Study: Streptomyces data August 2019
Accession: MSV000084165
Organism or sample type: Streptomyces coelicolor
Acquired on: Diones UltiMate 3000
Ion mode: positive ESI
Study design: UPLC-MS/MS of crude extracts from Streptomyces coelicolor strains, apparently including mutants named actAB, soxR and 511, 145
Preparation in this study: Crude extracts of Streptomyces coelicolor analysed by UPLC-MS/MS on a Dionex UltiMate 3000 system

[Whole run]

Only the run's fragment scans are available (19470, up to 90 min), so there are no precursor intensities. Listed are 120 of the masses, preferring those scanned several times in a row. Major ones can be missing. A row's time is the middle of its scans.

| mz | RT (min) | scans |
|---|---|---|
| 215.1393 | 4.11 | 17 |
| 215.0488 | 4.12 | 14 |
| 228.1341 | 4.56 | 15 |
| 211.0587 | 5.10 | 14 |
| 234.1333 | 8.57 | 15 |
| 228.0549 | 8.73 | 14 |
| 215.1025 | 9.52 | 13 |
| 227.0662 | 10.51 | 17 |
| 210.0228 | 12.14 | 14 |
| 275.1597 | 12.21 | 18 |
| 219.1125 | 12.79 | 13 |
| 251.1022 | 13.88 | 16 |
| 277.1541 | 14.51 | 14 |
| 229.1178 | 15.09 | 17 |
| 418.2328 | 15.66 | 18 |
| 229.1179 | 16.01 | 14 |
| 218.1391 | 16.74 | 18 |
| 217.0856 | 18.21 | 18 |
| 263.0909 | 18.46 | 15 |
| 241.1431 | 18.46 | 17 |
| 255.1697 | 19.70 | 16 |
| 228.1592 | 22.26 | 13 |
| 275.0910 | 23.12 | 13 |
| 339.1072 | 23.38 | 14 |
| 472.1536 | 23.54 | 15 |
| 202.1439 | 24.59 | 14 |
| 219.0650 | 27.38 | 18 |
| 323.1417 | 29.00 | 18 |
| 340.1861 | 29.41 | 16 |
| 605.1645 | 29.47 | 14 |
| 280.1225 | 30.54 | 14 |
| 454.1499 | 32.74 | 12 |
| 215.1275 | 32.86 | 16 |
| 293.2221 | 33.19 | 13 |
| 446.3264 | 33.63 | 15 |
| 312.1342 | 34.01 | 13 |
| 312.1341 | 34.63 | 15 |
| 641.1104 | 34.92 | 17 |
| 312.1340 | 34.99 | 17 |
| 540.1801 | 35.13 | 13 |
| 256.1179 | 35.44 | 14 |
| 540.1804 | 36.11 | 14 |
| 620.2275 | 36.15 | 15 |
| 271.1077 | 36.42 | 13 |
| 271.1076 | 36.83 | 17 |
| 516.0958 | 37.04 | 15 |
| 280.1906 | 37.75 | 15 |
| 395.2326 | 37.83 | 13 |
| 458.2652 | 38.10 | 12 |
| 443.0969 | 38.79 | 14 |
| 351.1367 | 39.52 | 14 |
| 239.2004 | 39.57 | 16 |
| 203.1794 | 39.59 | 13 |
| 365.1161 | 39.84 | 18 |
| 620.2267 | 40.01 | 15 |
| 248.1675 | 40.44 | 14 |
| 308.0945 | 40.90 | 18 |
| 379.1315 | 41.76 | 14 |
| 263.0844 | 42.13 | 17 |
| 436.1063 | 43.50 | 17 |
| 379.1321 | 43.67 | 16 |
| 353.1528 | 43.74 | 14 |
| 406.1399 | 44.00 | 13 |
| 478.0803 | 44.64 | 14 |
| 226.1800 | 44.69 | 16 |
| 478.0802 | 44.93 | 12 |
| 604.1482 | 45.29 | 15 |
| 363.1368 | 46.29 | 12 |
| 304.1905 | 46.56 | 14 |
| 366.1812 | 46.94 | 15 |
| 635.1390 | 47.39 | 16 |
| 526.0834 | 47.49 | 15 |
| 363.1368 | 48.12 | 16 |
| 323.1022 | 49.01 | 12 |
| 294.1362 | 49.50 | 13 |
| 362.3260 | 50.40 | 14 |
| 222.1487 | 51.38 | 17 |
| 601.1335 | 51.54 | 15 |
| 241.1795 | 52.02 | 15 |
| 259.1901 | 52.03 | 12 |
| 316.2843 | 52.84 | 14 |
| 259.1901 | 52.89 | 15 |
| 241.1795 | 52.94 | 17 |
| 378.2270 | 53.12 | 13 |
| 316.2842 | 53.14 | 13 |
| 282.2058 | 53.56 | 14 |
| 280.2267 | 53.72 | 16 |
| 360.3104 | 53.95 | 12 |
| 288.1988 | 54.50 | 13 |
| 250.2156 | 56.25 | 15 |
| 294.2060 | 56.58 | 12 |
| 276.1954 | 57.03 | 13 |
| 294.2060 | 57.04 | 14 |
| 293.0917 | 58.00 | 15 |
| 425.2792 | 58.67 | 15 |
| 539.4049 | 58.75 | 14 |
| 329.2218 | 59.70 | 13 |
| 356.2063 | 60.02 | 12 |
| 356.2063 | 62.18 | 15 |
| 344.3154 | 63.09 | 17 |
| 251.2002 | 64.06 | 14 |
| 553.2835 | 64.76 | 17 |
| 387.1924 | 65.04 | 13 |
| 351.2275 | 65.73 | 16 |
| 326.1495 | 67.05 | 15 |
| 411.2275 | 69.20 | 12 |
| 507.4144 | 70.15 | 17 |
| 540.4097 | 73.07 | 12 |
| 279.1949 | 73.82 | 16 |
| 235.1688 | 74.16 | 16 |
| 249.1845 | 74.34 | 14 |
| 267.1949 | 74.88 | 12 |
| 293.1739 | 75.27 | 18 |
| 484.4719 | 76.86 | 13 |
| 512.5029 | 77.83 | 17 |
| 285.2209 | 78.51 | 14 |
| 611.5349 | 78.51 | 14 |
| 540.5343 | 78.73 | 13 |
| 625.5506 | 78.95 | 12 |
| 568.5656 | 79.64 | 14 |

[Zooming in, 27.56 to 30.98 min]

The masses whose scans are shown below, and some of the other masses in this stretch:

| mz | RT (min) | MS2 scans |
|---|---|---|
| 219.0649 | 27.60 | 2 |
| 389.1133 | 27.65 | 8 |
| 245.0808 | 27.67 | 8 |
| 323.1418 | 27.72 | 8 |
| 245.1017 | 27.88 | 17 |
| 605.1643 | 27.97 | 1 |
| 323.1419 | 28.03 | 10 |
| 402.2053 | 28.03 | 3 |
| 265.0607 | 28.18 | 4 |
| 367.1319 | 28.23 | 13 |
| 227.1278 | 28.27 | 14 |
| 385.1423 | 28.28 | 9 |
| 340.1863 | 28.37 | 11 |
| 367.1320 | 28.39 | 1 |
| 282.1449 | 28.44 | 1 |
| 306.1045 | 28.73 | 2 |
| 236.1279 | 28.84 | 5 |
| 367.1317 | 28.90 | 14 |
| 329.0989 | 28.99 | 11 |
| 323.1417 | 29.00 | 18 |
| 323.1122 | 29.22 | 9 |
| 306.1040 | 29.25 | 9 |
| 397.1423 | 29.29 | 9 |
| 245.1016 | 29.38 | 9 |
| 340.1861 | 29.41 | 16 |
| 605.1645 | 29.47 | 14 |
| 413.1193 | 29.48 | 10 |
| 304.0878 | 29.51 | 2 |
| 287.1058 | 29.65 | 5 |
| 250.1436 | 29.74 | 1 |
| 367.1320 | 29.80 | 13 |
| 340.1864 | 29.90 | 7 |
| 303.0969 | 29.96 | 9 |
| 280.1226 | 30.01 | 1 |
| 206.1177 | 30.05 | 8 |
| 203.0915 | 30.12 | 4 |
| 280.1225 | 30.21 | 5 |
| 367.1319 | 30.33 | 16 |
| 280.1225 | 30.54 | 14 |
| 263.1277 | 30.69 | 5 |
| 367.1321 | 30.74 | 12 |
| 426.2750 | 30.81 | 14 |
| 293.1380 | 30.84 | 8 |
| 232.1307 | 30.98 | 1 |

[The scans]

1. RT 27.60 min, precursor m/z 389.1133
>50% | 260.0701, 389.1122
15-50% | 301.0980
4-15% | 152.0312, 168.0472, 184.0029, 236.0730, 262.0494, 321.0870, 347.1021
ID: Best ion formula, uncertain: C17H22N2NaO5S+. (p = 0.53).
Peak formulas, by exact mass:
152.0312 = C5H7NNaO3+
168.0472 = C8H10NOS+
236.0730 = C12H14NO2S+ (loss of C5H8NNaO3)
260.0701 = C12H15NNaO2S+ (loss of C5H7NO3)
262.0494 = C11H13NNaO3S+ (loss of C6H9NO2)
321.0870 = C13H18N2NaO4S+ (loss of C4H4O)
347.1021 = C15H20N2NaO4S+ (loss of C2H2O)
389.1122 = C17H22N2NaO5S+ (precursor)

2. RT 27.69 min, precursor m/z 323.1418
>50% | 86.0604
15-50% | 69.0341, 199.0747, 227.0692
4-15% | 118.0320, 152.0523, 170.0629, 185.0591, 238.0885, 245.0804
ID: Ion C16H23N2O3S+, likely [M+H]+ of C16H22N2O3S; structure open. (p = 0.87).
Peak formulas, by exact mass:
69.0341 = C4H5O+
86.0604 = C4H8NO+
118.0320 = C4H8NOS+
152.0523 = C8H10NS+ (loss of C8H13NO3)
170.0629 = C8H12NOS+ (loss of C8H11NO2)
185.0591 = C12H9O2+
199.0747 = C13H11O2+
238.0885 = C12H16NO2S+ (loss of C4H7NO)

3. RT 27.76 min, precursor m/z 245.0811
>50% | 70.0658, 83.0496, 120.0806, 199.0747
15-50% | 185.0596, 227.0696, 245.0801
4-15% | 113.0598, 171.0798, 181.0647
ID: Precursor loses H2O to 227.0696, CH2O2 to 199.0747, C2H4O2 to 185.0596, CH2O2 + H2O to 181.0647. Small ions: 113.0598 C6H9O2+, 83.0496 C5H7O+, 70.0658 C4H8N+.

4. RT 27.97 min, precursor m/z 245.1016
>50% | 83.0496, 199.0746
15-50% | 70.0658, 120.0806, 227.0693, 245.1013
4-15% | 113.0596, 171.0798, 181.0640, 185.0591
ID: Precursor loses C5H8O4 to 113.0596, C6H10O5 to 83.0496. Small ions: 120.0806 C8H10N+, 83.0496 C5H7O+, 70.0658 C4H8N+. Formula candidates: C12H13N4O2+, score 0.13.

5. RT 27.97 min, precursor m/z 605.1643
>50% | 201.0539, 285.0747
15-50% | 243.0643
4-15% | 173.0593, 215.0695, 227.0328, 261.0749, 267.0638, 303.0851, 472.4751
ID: Best ion formula, uncertain: C32H29O12+. (p = 0.80).
Peak formulas, by exact mass:
173.0593 = C11H9O2+
201.0539 = C12H9O3+
215.0695 = C13H11O3+
227.0328 = C13H7O4+
243.0643 = C14H11O4+
261.0749 = C14H13O5+
267.0638 = C16H11O4+
285.0747 = C16H13O5+
303.0851 = C16H15O6+

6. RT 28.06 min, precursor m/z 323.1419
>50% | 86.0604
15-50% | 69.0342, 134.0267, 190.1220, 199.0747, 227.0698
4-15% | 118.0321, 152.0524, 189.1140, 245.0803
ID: Ion C16H23N2O3S+, likely [M+H]+ of C16H22N2O3S; structure open. (p = 0.84).
Peak formulas, by exact mass:
69.0342 = C4H5O+
86.0604 = C4H8NO+
118.0321 = C4H8NOS+
134.0267 = C4H8NO2S+ (loss of C12H15NO)
152.0524 = C8H10NS+ (loss of C8H13NO3)
190.1220 = C12H16NO+ (loss of C4H7NO2S)
199.0747 = C13H11O2+

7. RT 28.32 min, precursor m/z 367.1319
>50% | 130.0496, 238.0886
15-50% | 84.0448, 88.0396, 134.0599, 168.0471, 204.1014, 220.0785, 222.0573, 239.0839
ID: Best ion formula, uncertain: C17H23N2O5S+. (p = 0.69).
Peak formulas, by exact mass:
84.0448 = C4H6NO+
88.0396 = C3H6NO2+
130.0496 = C5H8NO3+
134.0599 = C8H8NO+
168.0471 = C8H10NOS+ (loss of C9H13NO4)
204.1014 = C12H14NO2+ (loss of C5H9NO3S)
220.0785 = C12H14NOS+ (loss of C5H9NO4)
222.0573 = C11H12NO2S+ (loss of C6H11NO3)
238.0886 = C12H16NO2S+ (loss of C5H7NO3)
239.0839 = C11H15N2O2S+ (loss of C6H8O3)

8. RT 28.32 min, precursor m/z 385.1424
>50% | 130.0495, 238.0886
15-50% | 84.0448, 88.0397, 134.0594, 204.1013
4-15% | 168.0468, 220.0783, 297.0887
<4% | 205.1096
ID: Ion C17H25N2O6S+, likely [M+H]+ of C17H24N2O6S; structure open. (p = 0.84). Likely class: Carboxylic acids and derivatives.
Peak formulas, by exact mass:
84.0448 = C4H6NO+
88.0397 = C3H6NO2+
130.0495 = C5H8NO3+
134.0594 = C8H8NO+
168.0468 = C8H10NOS+
204.1013 = C12H14NO2+ (loss of C5H11NO4S)
220.0783 = C12H14NOS+ (loss of C5H11NO5)
238.0886 = C12H16NO2S+ (loss of C5H9NO4)
297.0887 = C13H17N2O4S+ (loss of C4H8O2)

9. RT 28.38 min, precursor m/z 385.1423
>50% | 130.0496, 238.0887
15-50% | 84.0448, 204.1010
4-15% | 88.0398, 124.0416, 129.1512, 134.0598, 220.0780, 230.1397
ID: Ion C17H25N2O6S+, likely [M+H]+ of C17H24N2O6S; structure open. (p = 0.83). Likely class: Carboxylic acids and derivatives.
Peak formulas, by exact mass:
84.0448 = C4H6NO+
88.0398 = C3H6NO2+
124.0416 = C3H10NO2S+
130.0496 = C5H8NO3+
134.0598 = C8H8NO+
204.1010 = C12H14NO2+ (loss of C5H11NO4S)
220.0780 = C12H14NOS+ (loss of C5H11NO5)
238.0887 = C12H16NO2S+ (loss of C5H9NO4)

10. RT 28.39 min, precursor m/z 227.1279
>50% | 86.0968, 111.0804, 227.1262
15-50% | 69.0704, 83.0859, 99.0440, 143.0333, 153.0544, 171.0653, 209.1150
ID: Precursor loses C4H8 to 171.0653. Small ions: 86.0968 C5H12N+, 83.0859 C6H11+, 69.0704 C5H9+.

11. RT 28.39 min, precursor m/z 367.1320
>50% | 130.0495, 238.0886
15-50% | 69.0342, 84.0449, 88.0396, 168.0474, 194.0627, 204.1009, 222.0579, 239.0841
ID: Ion C17H23N2O5S+, likely [M+H]+ of C17H22N2O5S; structure open. (p = 0.79).
Peak formulas, by exact mass:
69.0342 = C4H5O+
84.0449 = C4H6NO+
88.0396 = C3H6NO2+
130.0495 = C5H8NO3+
168.0474 = C8H10NOS+ (loss of C9H13NO4)
194.0627 = C10H12NOS+ (loss of C7H11NO4)
204.1009 = C12H14NO2+ (loss of C5H9NO3S)
222.0579 = C11H12NO2S+ (loss of C6H11NO3)
238.0886 = C12H16NO2S+ (loss of C5H7NO3)
239.0841 = C11H15N2O2S+ (loss of C6H8O3)

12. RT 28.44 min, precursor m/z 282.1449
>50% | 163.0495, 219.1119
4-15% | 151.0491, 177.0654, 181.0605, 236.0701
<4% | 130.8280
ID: Ion C13H20N3O4+, likely [M+H]+ of C13H19N3O4; structure open. (p = 0.78). Likely class: Carboxylic acids and derivatives.
Peak formulas, by exact mass:
151.0491 = C7H7N2O2+ (loss of C6H13NO2)
163.0495 = C8H7N2O2+ (loss of C5H13NO2)
177.0654 = C9H9N2O2+ (loss of C4H11NO2)
181.0605 = C8H9N2O3+ (loss of C5H11NO)
219.1119 = C12H15N2O2+ (loss of CH5NO2)

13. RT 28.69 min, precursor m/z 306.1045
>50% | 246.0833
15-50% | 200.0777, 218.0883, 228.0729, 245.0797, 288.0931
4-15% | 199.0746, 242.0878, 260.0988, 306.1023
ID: Best ion formula, uncertain: C16H17O6+. What was isolated is the M+1 isotope of that ion.

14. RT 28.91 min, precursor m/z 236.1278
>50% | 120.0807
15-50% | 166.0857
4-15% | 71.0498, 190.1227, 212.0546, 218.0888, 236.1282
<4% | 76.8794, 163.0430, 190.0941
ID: [M+H]+ of C13H17NO3; best candidate, uncertain: Phe-C4:0, CCCC(=O)NC(Cc1ccccc1)C(=O)O. (p = 0.52). Likely class: Carboxylic acids and derivatives.
Chance of each structure for C13H17NO3 [M+H]+:
Phe-C4:0, CCCC(=O)NC(Cc1ccccc1)C(=O)O: 52%
2-(2-methylpropanoylamino)-3-phenylpropanoic acid, CC(C)C(=O)NC(Cc1ccccc1)C(=O)O: 18%
none of these: 30%
Peak formulas, by exact mass:
71.0498 = C4H7O+ (loss of C9H11NO2)
120.0807 = C8H10N+ (loss of C5H8O3)
166.0857 = C9H12NO2+ (loss of C4H6O)
190.1227 = C12H16NO+ (loss of CH2O2)
236.1282 = C13H18NO3+ (precursor)

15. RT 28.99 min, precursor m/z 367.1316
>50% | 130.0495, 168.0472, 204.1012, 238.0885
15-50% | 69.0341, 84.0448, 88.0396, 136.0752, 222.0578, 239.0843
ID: Best ion formula, uncertain: C17H23N2O5S+. (p = 0.69).
Peak formulas, by exact mass:
69.0341 = C4H5O+
84.0448 = C4H6NO+
88.0396 = C3H6NO2+
130.0495 = C5H8NO3+
136.0752 = C8H10NO+
168.0472 = C8H10NOS+ (loss of C9H13NO4)
204.1012 = C12H14NO2+ (loss of C5H9NO3S)
222.0578 = C11H12NO2S+ (loss of C6H11NO3)
238.0885 = C12H16NO2S+ (loss of C5H7NO3)
239.0843 = C11H15N2O2S+ (loss of C6H8O3)

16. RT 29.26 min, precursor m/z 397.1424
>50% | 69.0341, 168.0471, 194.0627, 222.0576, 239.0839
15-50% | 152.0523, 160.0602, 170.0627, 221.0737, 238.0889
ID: Ion C18H25N2O6S+, likely [M+H]+ of C18H24N2O6S; structure open. (p = 0.82).
Peak formulas, by exact mass:
69.0341 = C4H5O+
152.0523 = C8H10NS+
160.0602 = C6H10NO4+
168.0471 = C8H10NOS+
170.0627 = C8H12NOS+
194.0627 = C10H12NOS+
221.0737 = C11H13N2OS+ (loss of C7H12O5)
222.0576 = C11H12NO2S+ (loss of C7H13NO4)
238.0889 = C12H16NO2S+ (loss of C6H9NO4)
239.0839 = C11H15N2O2S+ (loss of C7H10O4)

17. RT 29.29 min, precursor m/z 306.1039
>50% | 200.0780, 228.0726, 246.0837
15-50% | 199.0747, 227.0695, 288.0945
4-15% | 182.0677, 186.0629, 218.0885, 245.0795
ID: Best ion formula, uncertain: C12H17N3NaO5+. (p = 0.73).
Peak formulas, by exact mass:
182.0677 = C9H9N3Na+ (loss of C3H8O5)
186.0629 = C8H9N3NaO+ (loss of C4H8O4)
199.0747 = C11H9N3O+•
200.0780 = C9H11N3NaO+ (loss of C3H6O4)
218.0885 = C9H13N3NaO2+ (loss of C3H4O3)
228.0726 = C10H11N3NaO2+ (loss of C2H6O3)
246.0837 = C10H13N3NaO3+ (loss of C2H4O2)
288.0945 = C12H15N3NaO4+ (loss of H2O)

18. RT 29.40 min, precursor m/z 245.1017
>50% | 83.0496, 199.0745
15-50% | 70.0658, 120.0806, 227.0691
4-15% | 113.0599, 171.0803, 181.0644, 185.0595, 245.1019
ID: Precursor loses C5H8O4 to 113.0599, C6H10O5 to 83.0496. Small ions: 120.0806 C8H10N+, 113.0599 C6H9O2+, 83.0496 C5H7O+, 70.0658 C4H8N+. Formula candidates: C12H13N4O2+, score 0.13.

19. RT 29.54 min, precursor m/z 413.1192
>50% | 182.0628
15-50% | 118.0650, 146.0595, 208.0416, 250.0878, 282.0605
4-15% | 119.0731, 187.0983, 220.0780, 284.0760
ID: Best ion formula, uncertain: C18H25N2O5S2+. (p = 0.65).
Peak formulas, by exact mass:
118.0650 = C8H8N+
119.0731 = C8H9N+•
146.0595 = C9H8NO+
182.0628 = C9H12NOS+
187.0983 = C12H13NO+•
208.0416 = C10H10NO2S+
220.0780 = C12H14NOS+ (loss of C6H11NO4S)
250.0878 = C13H16NO2S+ (loss of C5H9NO3S)
282.0605 = C13H16NO2S2+ (loss of C5H9NO3)
284.0760 = C13H18NO2S2+ (loss of C5H7NO3)

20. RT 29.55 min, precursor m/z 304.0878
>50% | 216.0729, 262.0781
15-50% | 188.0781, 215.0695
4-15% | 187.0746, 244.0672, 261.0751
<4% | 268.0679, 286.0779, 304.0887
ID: Best ion formula, uncertain: C16H15O6+. What was isolated is the M+1 isotope of that ion.

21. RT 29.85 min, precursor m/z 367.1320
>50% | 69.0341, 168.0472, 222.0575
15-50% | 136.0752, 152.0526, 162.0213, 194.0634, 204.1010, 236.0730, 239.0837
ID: Best ion formula, uncertain: C17H23N2O5S+. (p = 0.67).
Peak formulas, by exact mass:
69.0341 = C4H5O+
136.0752 = C8H10NO+
152.0526 = C8H10NS+
162.0213 = C5H8NO3S+
168.0472 = C8H10NOS+ (loss of C9H13NO4)
194.0634 = C10H12NOS+ (loss of C7H11NO4)
204.1010 = C12H14NO2+ (loss of C5H9NO3S)
222.0575 = C11H12NO2S+ (loss of C6H11NO3)
236.0730 = C12H14NO2S+ (loss of C5H9NO3)
239.0837 = C11H15N2O2S+ (loss of C6H8O3)

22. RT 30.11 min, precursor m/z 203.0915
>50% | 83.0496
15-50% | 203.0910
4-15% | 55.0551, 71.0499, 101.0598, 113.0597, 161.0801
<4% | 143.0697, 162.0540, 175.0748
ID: Ion C9H15O5+, likely [M+H]+ of C9H14O5; structure open. (p = 0.74). Likely class: Carboxylic acids and derivatives.
Chance of each structure:
CC(=O)OCC12COC(C)(OC1)OC2 as [M+H]+: 11%
[3-(acetyloxymethyl)oxetan-3-yl]methyl acetate, CC(=O)OCC1(COC(C)=O)COC1 as [M+H]+: 11%
CC(=O)OCC(CO)(CO)COC(C)=O as [M+H-H2O]+: 10%
none of these: 68%
Peak formulas, by exact mass:
55.0551 = C4H7+ (loss of C5H8O5)
71.0499 = C4H7O+ (loss of C5H8O4)
83.0496 = C5H7O+ (loss of C4H8O4)
101.0598 = C5H9O2+ (loss of C4H6O3)
113.0597 = C6H9O2+ (loss of C3H6O3)
161.0801 = C7H13O4+ (loss of C2H2O)
203.0910 = C9H15O5+ (precursor)

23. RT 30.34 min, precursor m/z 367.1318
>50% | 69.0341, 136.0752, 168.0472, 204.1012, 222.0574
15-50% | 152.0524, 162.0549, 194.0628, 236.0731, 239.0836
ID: Best ion formula, uncertain: C17H23N2O5S+. (p = 0.67).
Peak formulas, by exact mass:
69.0341 = C4H5O+
136.0752 = C8H10NO+
152.0524 = C8H10NS+
162.0549 = C9H8NO2+
168.0472 = C8H10NOS+ (loss of C9H13NO4)
194.0628 = C10H12NOS+ (loss of C7H11NO4)
204.1012 = C12H14NO2+ (loss of C5H9NO3S)
222.0574 = C11H12NO2S+ (loss of C6H11NO3)
236.0731 = C12H14NO2S+ (loss of C5H9NO3)
239.0836 = C11H15N2O2S+ (loss of C6H8O3)

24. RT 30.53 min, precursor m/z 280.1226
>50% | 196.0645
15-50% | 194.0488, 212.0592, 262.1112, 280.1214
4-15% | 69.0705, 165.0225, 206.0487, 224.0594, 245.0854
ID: Best ion formula, uncertain: C12H18N5OS+. (p = 0.67).
Chance of each structure for C12H17N5OS [M+H]+:
CSc1nc(N(C)CC=C(C)CO)c2[nH]cnc2n1 (in silico): 17%
none of these: 83%
Peak formulas, by exact mass:
69.0705 = C5H9+
165.0225 = C6H5N4S+ (loss of C6H13NO)
194.0488 = C7H8N5S+ (loss of C5H10O)
196.0645 = C7H10N5S+ (loss of C5H8O)
206.0487 = C8H8N5S+ (loss of C4H10O)
212.0592 = C7H10N5OS+ (loss of C5H8)
224.0594 = C8H10N5OS+ (loss of C4H8)
245.0854 = C12H13N4S+ (loss of H2O + NH3)
262.1112 = C12H16N5S+ (loss of H2O)
280.1214 = C12H18N5OS+ (precursor)

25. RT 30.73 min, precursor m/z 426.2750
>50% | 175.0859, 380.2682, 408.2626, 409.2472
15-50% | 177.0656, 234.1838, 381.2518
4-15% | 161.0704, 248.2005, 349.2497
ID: The ion is C25H36N3O3+. (p = 1.00).
Peak formulas, by exact mass:
161.0704 = C9H9N2O+
175.0859 = C10H11N2O+
177.0656 = C9H9N2O2+
234.1838 = C15H24NO+ (loss of C10H12N2O2)
248.2005 = C16H26NO+ (loss of C9H10N2O2)
380.2682 = C24H34N3O+ (loss of CH2O2)
381.2518 = C24H33N2O2+ (loss of CH3NO)
408.2626 = C25H34N3O2+ (loss of H2O)
409.2472 = C25H33N2O3+ (loss of NH3)

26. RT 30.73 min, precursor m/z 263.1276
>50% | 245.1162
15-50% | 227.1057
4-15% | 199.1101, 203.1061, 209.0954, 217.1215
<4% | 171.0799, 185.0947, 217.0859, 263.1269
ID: Ion C15H19O4+, likely [M+H]+ of C15H18O4; structure open. (p = 0.97).
Peak formulas, by exact mass:
199.1101 = C14H15O+ (loss of CH2O2 + H2O)
203.1061 = C13H15O2+ (loss of C2H4O2)
209.0954 = C15H13O+ (loss of 3 H2O)
217.1215 = C14H17O2+ (loss of CH2O2)
227.1057 = C15H15O2+ (loss of 2 H2O)
245.1162 = C15H17O3+ (loss of H2O)
263.1269 = C15H19O4+ (precursor)

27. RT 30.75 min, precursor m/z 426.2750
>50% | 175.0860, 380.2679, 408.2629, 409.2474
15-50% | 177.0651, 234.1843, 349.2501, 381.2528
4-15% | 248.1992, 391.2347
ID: The ion is C25H36N3O3+. (p = 1.00).
Peak formulas, by exact mass:
175.0860 = C10H11N2O+
177.0651 = C9H9N2O2+
234.1843 = C15H24NO+ (loss of C10H12N2O2)
248.1992 = C16H26NO+ (loss of C9H10N2O2)
380.2679 = C24H34N3O+ (loss of CH2O2)
381.2528 = C24H33N2O2+ (loss of CH3NO)
391.2347 = C25H31N2O2+ (loss of H2O + NH3)
408.2629 = C25H34N3O2+ (loss of H2O)
409.2474 = C25H33N2O3+ (loss of NH3)

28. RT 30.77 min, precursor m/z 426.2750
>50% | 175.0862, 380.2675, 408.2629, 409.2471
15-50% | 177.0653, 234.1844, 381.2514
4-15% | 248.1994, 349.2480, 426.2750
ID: The ion is C25H36N3O3+. (p = 1.00).
Peak formulas, by exact mass:
175.0862 = C10H11N2O+
177.0653 = C9H9N2O2+
234.1844 = C15H24NO+ (loss of C10H12N2O2)
248.1994 = C16H26NO+ (loss of C9H10N2O2)
349.2480 = C20H33N2O3+ (loss of C5H3N)
380.2675 = C24H34N3O+ (loss of CH2O2)
381.2514 = C24H33N2O2+ (loss of CH3NO)
408.2629 = C25H34N3O2+ (loss of H2O)
409.2471 = C25H33N2O3+ (loss of NH3)
426.2750 = C25H36N3O3+ (precursor)

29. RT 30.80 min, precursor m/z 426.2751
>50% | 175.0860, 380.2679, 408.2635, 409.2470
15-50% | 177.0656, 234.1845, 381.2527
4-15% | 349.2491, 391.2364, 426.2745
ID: The ion is C25H36N3O3+. (p = 1.00).
Peak formulas, by exact mass:
175.0860 = C10H11N2O+
177.0656 = C9H9N2O2+
234.1845 = C15H24NO+ (loss of C10H12N2O2)
349.2491 = C20H33N2O3+ (loss of C5H3N)
380.2679 = C24H34N3O+ (loss of CH2O2)
381.2527 = C24H33N2O2+ (loss of CH3NO)
391.2364 = C25H31N2O2+ (loss of H2O + NH3)
408.2635 = C25H34N3O2+ (loss of H2O)
409.2470 = C25H33N2O3+ (loss of NH3)
426.2745 = C25H36N3O3+ (precursor)

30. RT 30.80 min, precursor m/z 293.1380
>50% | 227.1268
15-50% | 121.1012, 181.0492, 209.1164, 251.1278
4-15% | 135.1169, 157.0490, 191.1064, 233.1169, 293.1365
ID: Ion C16H21O5+, likely [M+H]+ of C16H20O5; structure open. (p = 0.88).
Peak formulas, by exact mass:
121.1012 = C9H13+ (loss of C7H8O5)
135.1169 = C10H15+ (loss of C6H6O5)
157.0490 = C7H9O4+ (loss of C9H12O)
181.0492 = C9H9O4+ (loss of C7H12O)
191.1064 = C12H15O2+ (loss of C4H6O3)
209.1164 = C12H17O3+ (loss of C4H4O2)
227.1268 = C12H19O4+ (loss of C4H2O)
233.1169 = C14H17O3+ (loss of C2H4O2)
251.1278 = C14H19O4+ (loss of C2H2O)
293.1365 = C16H21O5+ (precursor)

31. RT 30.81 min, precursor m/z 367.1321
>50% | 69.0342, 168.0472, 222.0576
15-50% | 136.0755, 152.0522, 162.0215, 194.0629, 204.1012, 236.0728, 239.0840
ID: Ion C17H23N2O5S+, likely [M+H]+ of C17H22N2O5S; structure open. (p = 0.90). Likely class: Carboxylic acids and derivatives.
Peak formulas, by exact mass:
69.0342 = C4H5O+
136.0755 = C8H10NO+
152.0522 = C8H10NS+
162.0215 = C5H8NO3S+
168.0472 = C8H10NOS+ (loss of C9H13NO4)
194.0629 = C10H12NOS+ (loss of C7H11NO4)
204.1012 = C12H14NO2+ (loss of C5H9NO3S)
222.0576 = C11H12NO2S+ (loss of C6H11NO3)
236.0728 = C12H14NO2S+ (loss of C5H9NO3)
239.0840 = C11H15N2O2S+ (loss of C6H8O3)

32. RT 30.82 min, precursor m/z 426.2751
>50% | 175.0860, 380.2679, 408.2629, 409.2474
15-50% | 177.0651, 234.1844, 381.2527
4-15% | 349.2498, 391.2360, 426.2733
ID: The ion is C25H36N3O3+. (p = 1.00).
Peak formulas, by exact mass:
175.0860 = C10H11N2O+
177.0651 = C9H9N2O2+
234.1844 = C15H24NO+ (loss of C10H12N2O2)
380.2679 = C24H34N3O+ (loss of CH2O2)
381.2527 = C24H33N2O2+ (loss of CH3NO)
391.2360 = C25H31N2O2+ (loss of H2O + NH3)
408.2629 = C25H34N3O2+ (loss of H2O)
409.2474 = C25H33N2O3+ (loss of NH3)
426.2733 = C25H36N3O3+ (precursor)

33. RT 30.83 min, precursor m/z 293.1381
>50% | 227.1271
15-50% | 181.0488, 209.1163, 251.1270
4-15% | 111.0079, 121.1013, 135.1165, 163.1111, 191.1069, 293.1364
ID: Ion C16H21O5+, likely [M+H]+ of C16H20O5; structure open. (p = 0.87).
Peak formulas, by exact mass:
111.0079 = C5H3O3+ (loss of C11H18O2)
121.1013 = C9H13+ (loss of C7H8O5)
135.1165 = C10H15+ (loss of C6H6O5)
163.1111 = C11H15O+ (loss of C5H6O4)
181.0488 = C9H9O4+ (loss of C7H12O)
191.1069 = C12H15O2+ (loss of C4H6O3)
209.1163 = C12H17O3+ (loss of C4H4O2)
227.1271 = C12H19O4+ (loss of C4H2O)
251.1270 = C14H19O4+ (loss of C2H2O)
293.1364 = C16H21O5+ (precursor)

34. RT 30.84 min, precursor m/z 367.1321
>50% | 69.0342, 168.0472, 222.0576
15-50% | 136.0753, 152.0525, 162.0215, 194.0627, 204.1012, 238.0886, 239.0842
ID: Ion C17H23N2O5S+, likely [M+H]+ of C17H22N2O5S; structure open. (p = 0.90). Likely class: Carboxylic acids and derivatives.
Peak formulas, by exact mass:
69.0342 = C4H5O+
136.0753 = C8H10NO+
152.0525 = C8H10NS+
162.0215 = C5H8NO3S+
168.0472 = C8H10NOS+ (loss of C9H13NO4)
194.0627 = C10H12NOS+ (loss of C7H11NO4)
204.1012 = C12H14NO2+ (loss of C5H9NO3S)
222.0576 = C11H12NO2S+ (loss of C6H11NO3)
238.0886 = C12H16NO2S+ (loss of C5H7NO3)
239.0842 = C11H15N2O2S+ (loss of C6H8O3)

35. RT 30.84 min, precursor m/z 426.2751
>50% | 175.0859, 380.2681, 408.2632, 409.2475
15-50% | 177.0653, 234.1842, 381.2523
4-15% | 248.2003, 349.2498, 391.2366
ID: The ion is C25H36N3O3+. (p = 1.00).
Peak formulas, by exact mass:
175.0859 = C10H11N2O+
177.0653 = C9H9N2O2+
234.1842 = C15H24NO+ (loss of C10H12N2O2)
248.2003 = C16H26NO+ (loss of C9H10N2O2)
380.2681 = C24H34N3O+ (loss of CH2O2)
381.2523 = C24H33N2O2+ (loss of CH3NO)
391.2366 = C25H31N2O2+ (loss of H2O + NH3)
408.2632 = C25H34N3O2+ (loss of H2O)
409.2475 = C25H33N2O3+ (loss of NH3)

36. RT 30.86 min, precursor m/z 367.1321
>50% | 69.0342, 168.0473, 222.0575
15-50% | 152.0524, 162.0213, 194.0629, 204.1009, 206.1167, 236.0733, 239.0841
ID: Ion C17H23N2O5S+, likely [M+H]+ of C17H22N2O5S; structure open. (p = 0.90). Likely class: Carboxylic acids and derivatives.
Peak formulas, by exact mass:
69.0342 = C4H5O+
152.0524 = C8H10NS+
162.0213 = C5H8NO3S+
168.0473 = C8H10NOS+ (loss of C9H13NO4)
194.0629 = C10H12NOS+ (loss of C7H11NO4)
204.1009 = C12H14NO2+ (loss of C5H9NO3S)
206.1167 = C12H16NO2+ (loss of C5H7NO3S)
222.0575 = C11H12NO2S+ (loss of C6H11NO3)
236.0733 = C12H14NO2S+ (loss of C5H9NO3)
239.0841 = C11H15N2O2S+ (loss of C6H8O3)

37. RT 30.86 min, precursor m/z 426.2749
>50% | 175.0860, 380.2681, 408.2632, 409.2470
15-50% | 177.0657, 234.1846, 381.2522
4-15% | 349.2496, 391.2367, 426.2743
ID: The ion is C25H36N3O3+. (p = 1.00).
Peak formulas, by exact mass:
175.0860 = C10H11N2O+
177.0657 = C9H9N2O2+
234.1846 = C15H24NO+ (loss of C10H12N2O2)
380.2681 = C24H34N3O+ (loss of CH2O2)
381.2522 = C24H33N2O2+ (loss of CH3NO)
391.2367 = C25H31N2O2+ (loss of H2O + NH3)
408.2632 = C25H34N3O2+ (loss of H2O)
409.2470 = C25H33N2O3+ (loss of NH3)
426.2743 = C25H36N3O3+ (precursor)

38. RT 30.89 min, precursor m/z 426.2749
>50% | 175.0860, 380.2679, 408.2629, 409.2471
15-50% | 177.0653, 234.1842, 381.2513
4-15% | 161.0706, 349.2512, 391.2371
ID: The ion is C25H36N3O3+. (p = 1.00).
Peak formulas, by exact mass:
161.0706 = C9H9N2O+
175.0860 = C10H11N2O+
177.0653 = C9H9N2O2+
234.1842 = C15H24NO+ (loss of C10H12N2O2)
380.2679 = C24H34N3O+ (loss of CH2O2)
381.2513 = C24H33N2O2+ (loss of CH3NO)
391.2371 = C25H31N2O2+ (loss of H2O + NH3)
408.2629 = C25H34N3O2+ (loss of H2O)
409.2471 = C25H33N2O3+ (loss of NH3)

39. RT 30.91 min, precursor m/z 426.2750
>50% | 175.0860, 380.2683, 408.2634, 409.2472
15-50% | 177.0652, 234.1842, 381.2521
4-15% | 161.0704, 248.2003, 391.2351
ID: The ion is C25H36N3O3+. (p = 1.00).
Peak formulas, by exact mass:
161.0704 = C9H9N2O+
175.0860 = C10H11N2O+
177.0652 = C9H9N2O2+
234.1842 = C15H24NO+ (loss of C10H12N2O2)
248.2003 = C16H26NO+ (loss of C9H10N2O2)
380.2683 = C24H34N3O+ (loss of CH2O2)
381.2521 = C24H33N2O2+ (loss of CH3NO)
391.2351 = C25H31N2O2+ (loss of H2O + NH3)
408.2634 = C25H34N3O2+ (loss of H2O)
409.2472 = C25H33N2O3+ (loss of NH3)

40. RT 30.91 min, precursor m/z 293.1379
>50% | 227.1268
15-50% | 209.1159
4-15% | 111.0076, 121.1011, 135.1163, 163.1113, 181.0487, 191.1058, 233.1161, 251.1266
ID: Ion C16H21O5+, likely [M+H]+ of C16H20O5; structure open. (p = 0.88).
Peak formulas, by exact mass:
111.0076 = C5H3O3+ (loss of C11H18O2)
121.1011 = C9H13+ (loss of C7H8O5)
135.1163 = C10H15+ (loss of C6H6O5)
163.1113 = C11H15O+ (loss of C5H6O4)
181.0487 = C9H9O4+ (loss of C7H12O)
191.1058 = C12H15O2+ (loss of C4H6O3)
209.1159 = C12H17O3+ (loss of C4H4O2)
227.1268 = C12H19O4+ (loss of C4H2O)
233.1161 = C14H17O3+ (loss of C2H4O2)
251.1266 = C14H19O4+ (loss of C2H2O)

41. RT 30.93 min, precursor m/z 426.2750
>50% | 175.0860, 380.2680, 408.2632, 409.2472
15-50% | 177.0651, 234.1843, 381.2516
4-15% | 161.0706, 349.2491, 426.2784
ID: The ion is C25H36N3O3+. (p = 1.00).
Peak formulas, by exact mass:
161.0706 = C9H9N2O+
175.0860 = C10H11N2O+
177.0651 = C9H9N2O2+
234.1843 = C15H24NO+ (loss of C10H12N2O2)
349.2491 = C20H33N2O3+ (loss of C5H3N)
380.2680 = C24H34N3O+ (loss of CH2O2)
381.2516 = C24H33N2O2+ (loss of CH3NO)
408.2632 = C25H34N3O2+ (loss of H2O)
409.2472 = C25H33N2O3+ (loss of NH3)
426.2784 = C25H36N3O3+ (precursor)

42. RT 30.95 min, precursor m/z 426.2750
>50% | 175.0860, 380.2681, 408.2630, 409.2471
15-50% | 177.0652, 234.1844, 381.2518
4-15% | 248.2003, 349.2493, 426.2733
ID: The ion is C25H36N3O3+. (p = 1.00).
Peak formulas, by exact mass:
175.0860 = C10H11N2O+
177.0652 = C9H9N2O2+
234.1844 = C15H24NO+ (loss of C10H12N2O2)
248.2003 = C16H26NO+ (loss of C9H10N2O2)
380.2681 = C24H34N3O+ (loss of CH2O2)
381.2518 = C24H33N2O2+ (loss of CH3NO)
408.2630 = C25H34N3O2+ (loss of H2O)
409.2471 = C25H33N2O3+ (loss of NH3)
426.2733 = C25H36N3O3+ (precursor)

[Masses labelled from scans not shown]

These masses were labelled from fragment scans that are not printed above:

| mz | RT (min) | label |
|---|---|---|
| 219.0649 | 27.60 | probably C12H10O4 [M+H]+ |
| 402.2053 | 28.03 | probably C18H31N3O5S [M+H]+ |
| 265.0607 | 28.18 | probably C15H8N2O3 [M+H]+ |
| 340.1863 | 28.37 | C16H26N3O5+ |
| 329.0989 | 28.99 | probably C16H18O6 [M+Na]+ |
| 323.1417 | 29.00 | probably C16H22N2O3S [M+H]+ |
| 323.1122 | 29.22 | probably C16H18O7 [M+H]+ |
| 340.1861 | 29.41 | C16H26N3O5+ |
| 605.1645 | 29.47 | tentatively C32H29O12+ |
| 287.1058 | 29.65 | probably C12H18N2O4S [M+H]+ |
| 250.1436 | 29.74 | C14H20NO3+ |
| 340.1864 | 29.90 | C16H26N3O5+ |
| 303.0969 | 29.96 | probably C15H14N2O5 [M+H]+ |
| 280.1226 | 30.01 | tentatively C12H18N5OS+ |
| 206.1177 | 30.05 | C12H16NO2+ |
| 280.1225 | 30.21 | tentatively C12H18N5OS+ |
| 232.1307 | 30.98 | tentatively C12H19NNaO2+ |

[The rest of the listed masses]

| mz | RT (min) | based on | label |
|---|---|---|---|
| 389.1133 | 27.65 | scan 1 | tentatively C17H22N2NaO5S+ |
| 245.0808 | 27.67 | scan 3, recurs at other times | unknown (perhaps background, or a peak's tail) |
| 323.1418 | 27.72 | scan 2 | probably C16H22N2O3S [M+H]+ |
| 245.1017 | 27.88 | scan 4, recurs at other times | unknown (perhaps background, or a peak's tail) |
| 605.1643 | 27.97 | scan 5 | tentatively C32H29O12+ |
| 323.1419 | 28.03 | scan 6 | probably C16H22N2O3S [M+H]+ |
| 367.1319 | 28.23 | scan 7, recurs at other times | tentatively C17H23N2O5S+ (perhaps background, or a peak's tail) |
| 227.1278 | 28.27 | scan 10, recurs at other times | unknown (perhaps background, or a peak's tail) |
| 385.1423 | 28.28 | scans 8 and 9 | probably C17H24N2O6S [M+H]+ |
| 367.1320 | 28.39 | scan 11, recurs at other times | probably C17H22N2O5S [M+H]+ (perhaps background, or a peak's tail) |
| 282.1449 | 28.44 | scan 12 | probably C13H19N3O4 [M+H]+ |
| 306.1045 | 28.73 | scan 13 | perhaps an isotope peak of C16H17O6+ |
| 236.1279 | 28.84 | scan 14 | tentatively Phe-C4:0, C13H17NO3 [M+H]+ |
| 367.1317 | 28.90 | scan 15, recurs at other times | tentatively C17H23N2O5S+ (perhaps background, or a peak's tail) |
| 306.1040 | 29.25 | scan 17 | tentatively C12H17N3NaO5+ |
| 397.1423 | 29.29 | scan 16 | probably C18H24N2O6S [M+H]+ |
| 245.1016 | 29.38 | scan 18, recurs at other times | unknown (perhaps background, or a peak's tail) |
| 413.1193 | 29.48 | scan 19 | tentatively C18H25N2O5S2+ |
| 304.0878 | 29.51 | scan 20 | perhaps an isotope peak of C16H15O6+ |
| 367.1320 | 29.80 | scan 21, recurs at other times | tentatively C17H23N2O5S+ (perhaps background, or a peak's tail) |
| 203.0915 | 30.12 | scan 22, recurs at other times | probably C9H14O5 [M+H]+ (perhaps background, or a peak's tail) |
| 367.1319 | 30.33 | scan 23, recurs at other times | tentatively C17H23N2O5S+ (perhaps background, or a peak's tail) |
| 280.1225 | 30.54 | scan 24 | tentatively C12H18N5OS+ |
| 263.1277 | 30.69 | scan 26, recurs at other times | probably C15H18O4 [M+H]+ (perhaps background, or a peak's tail) |
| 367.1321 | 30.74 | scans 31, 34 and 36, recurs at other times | probably C17H22N2O5S [M+H]+ (perhaps background, or a peak's tail) |
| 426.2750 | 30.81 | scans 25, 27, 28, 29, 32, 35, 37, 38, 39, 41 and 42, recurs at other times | C25H36N3O3+ (perhaps background, or a peak's tail) |
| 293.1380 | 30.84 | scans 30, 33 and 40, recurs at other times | probably C16H20O5 [M+H]+ (perhaps background, or a peak's tail) |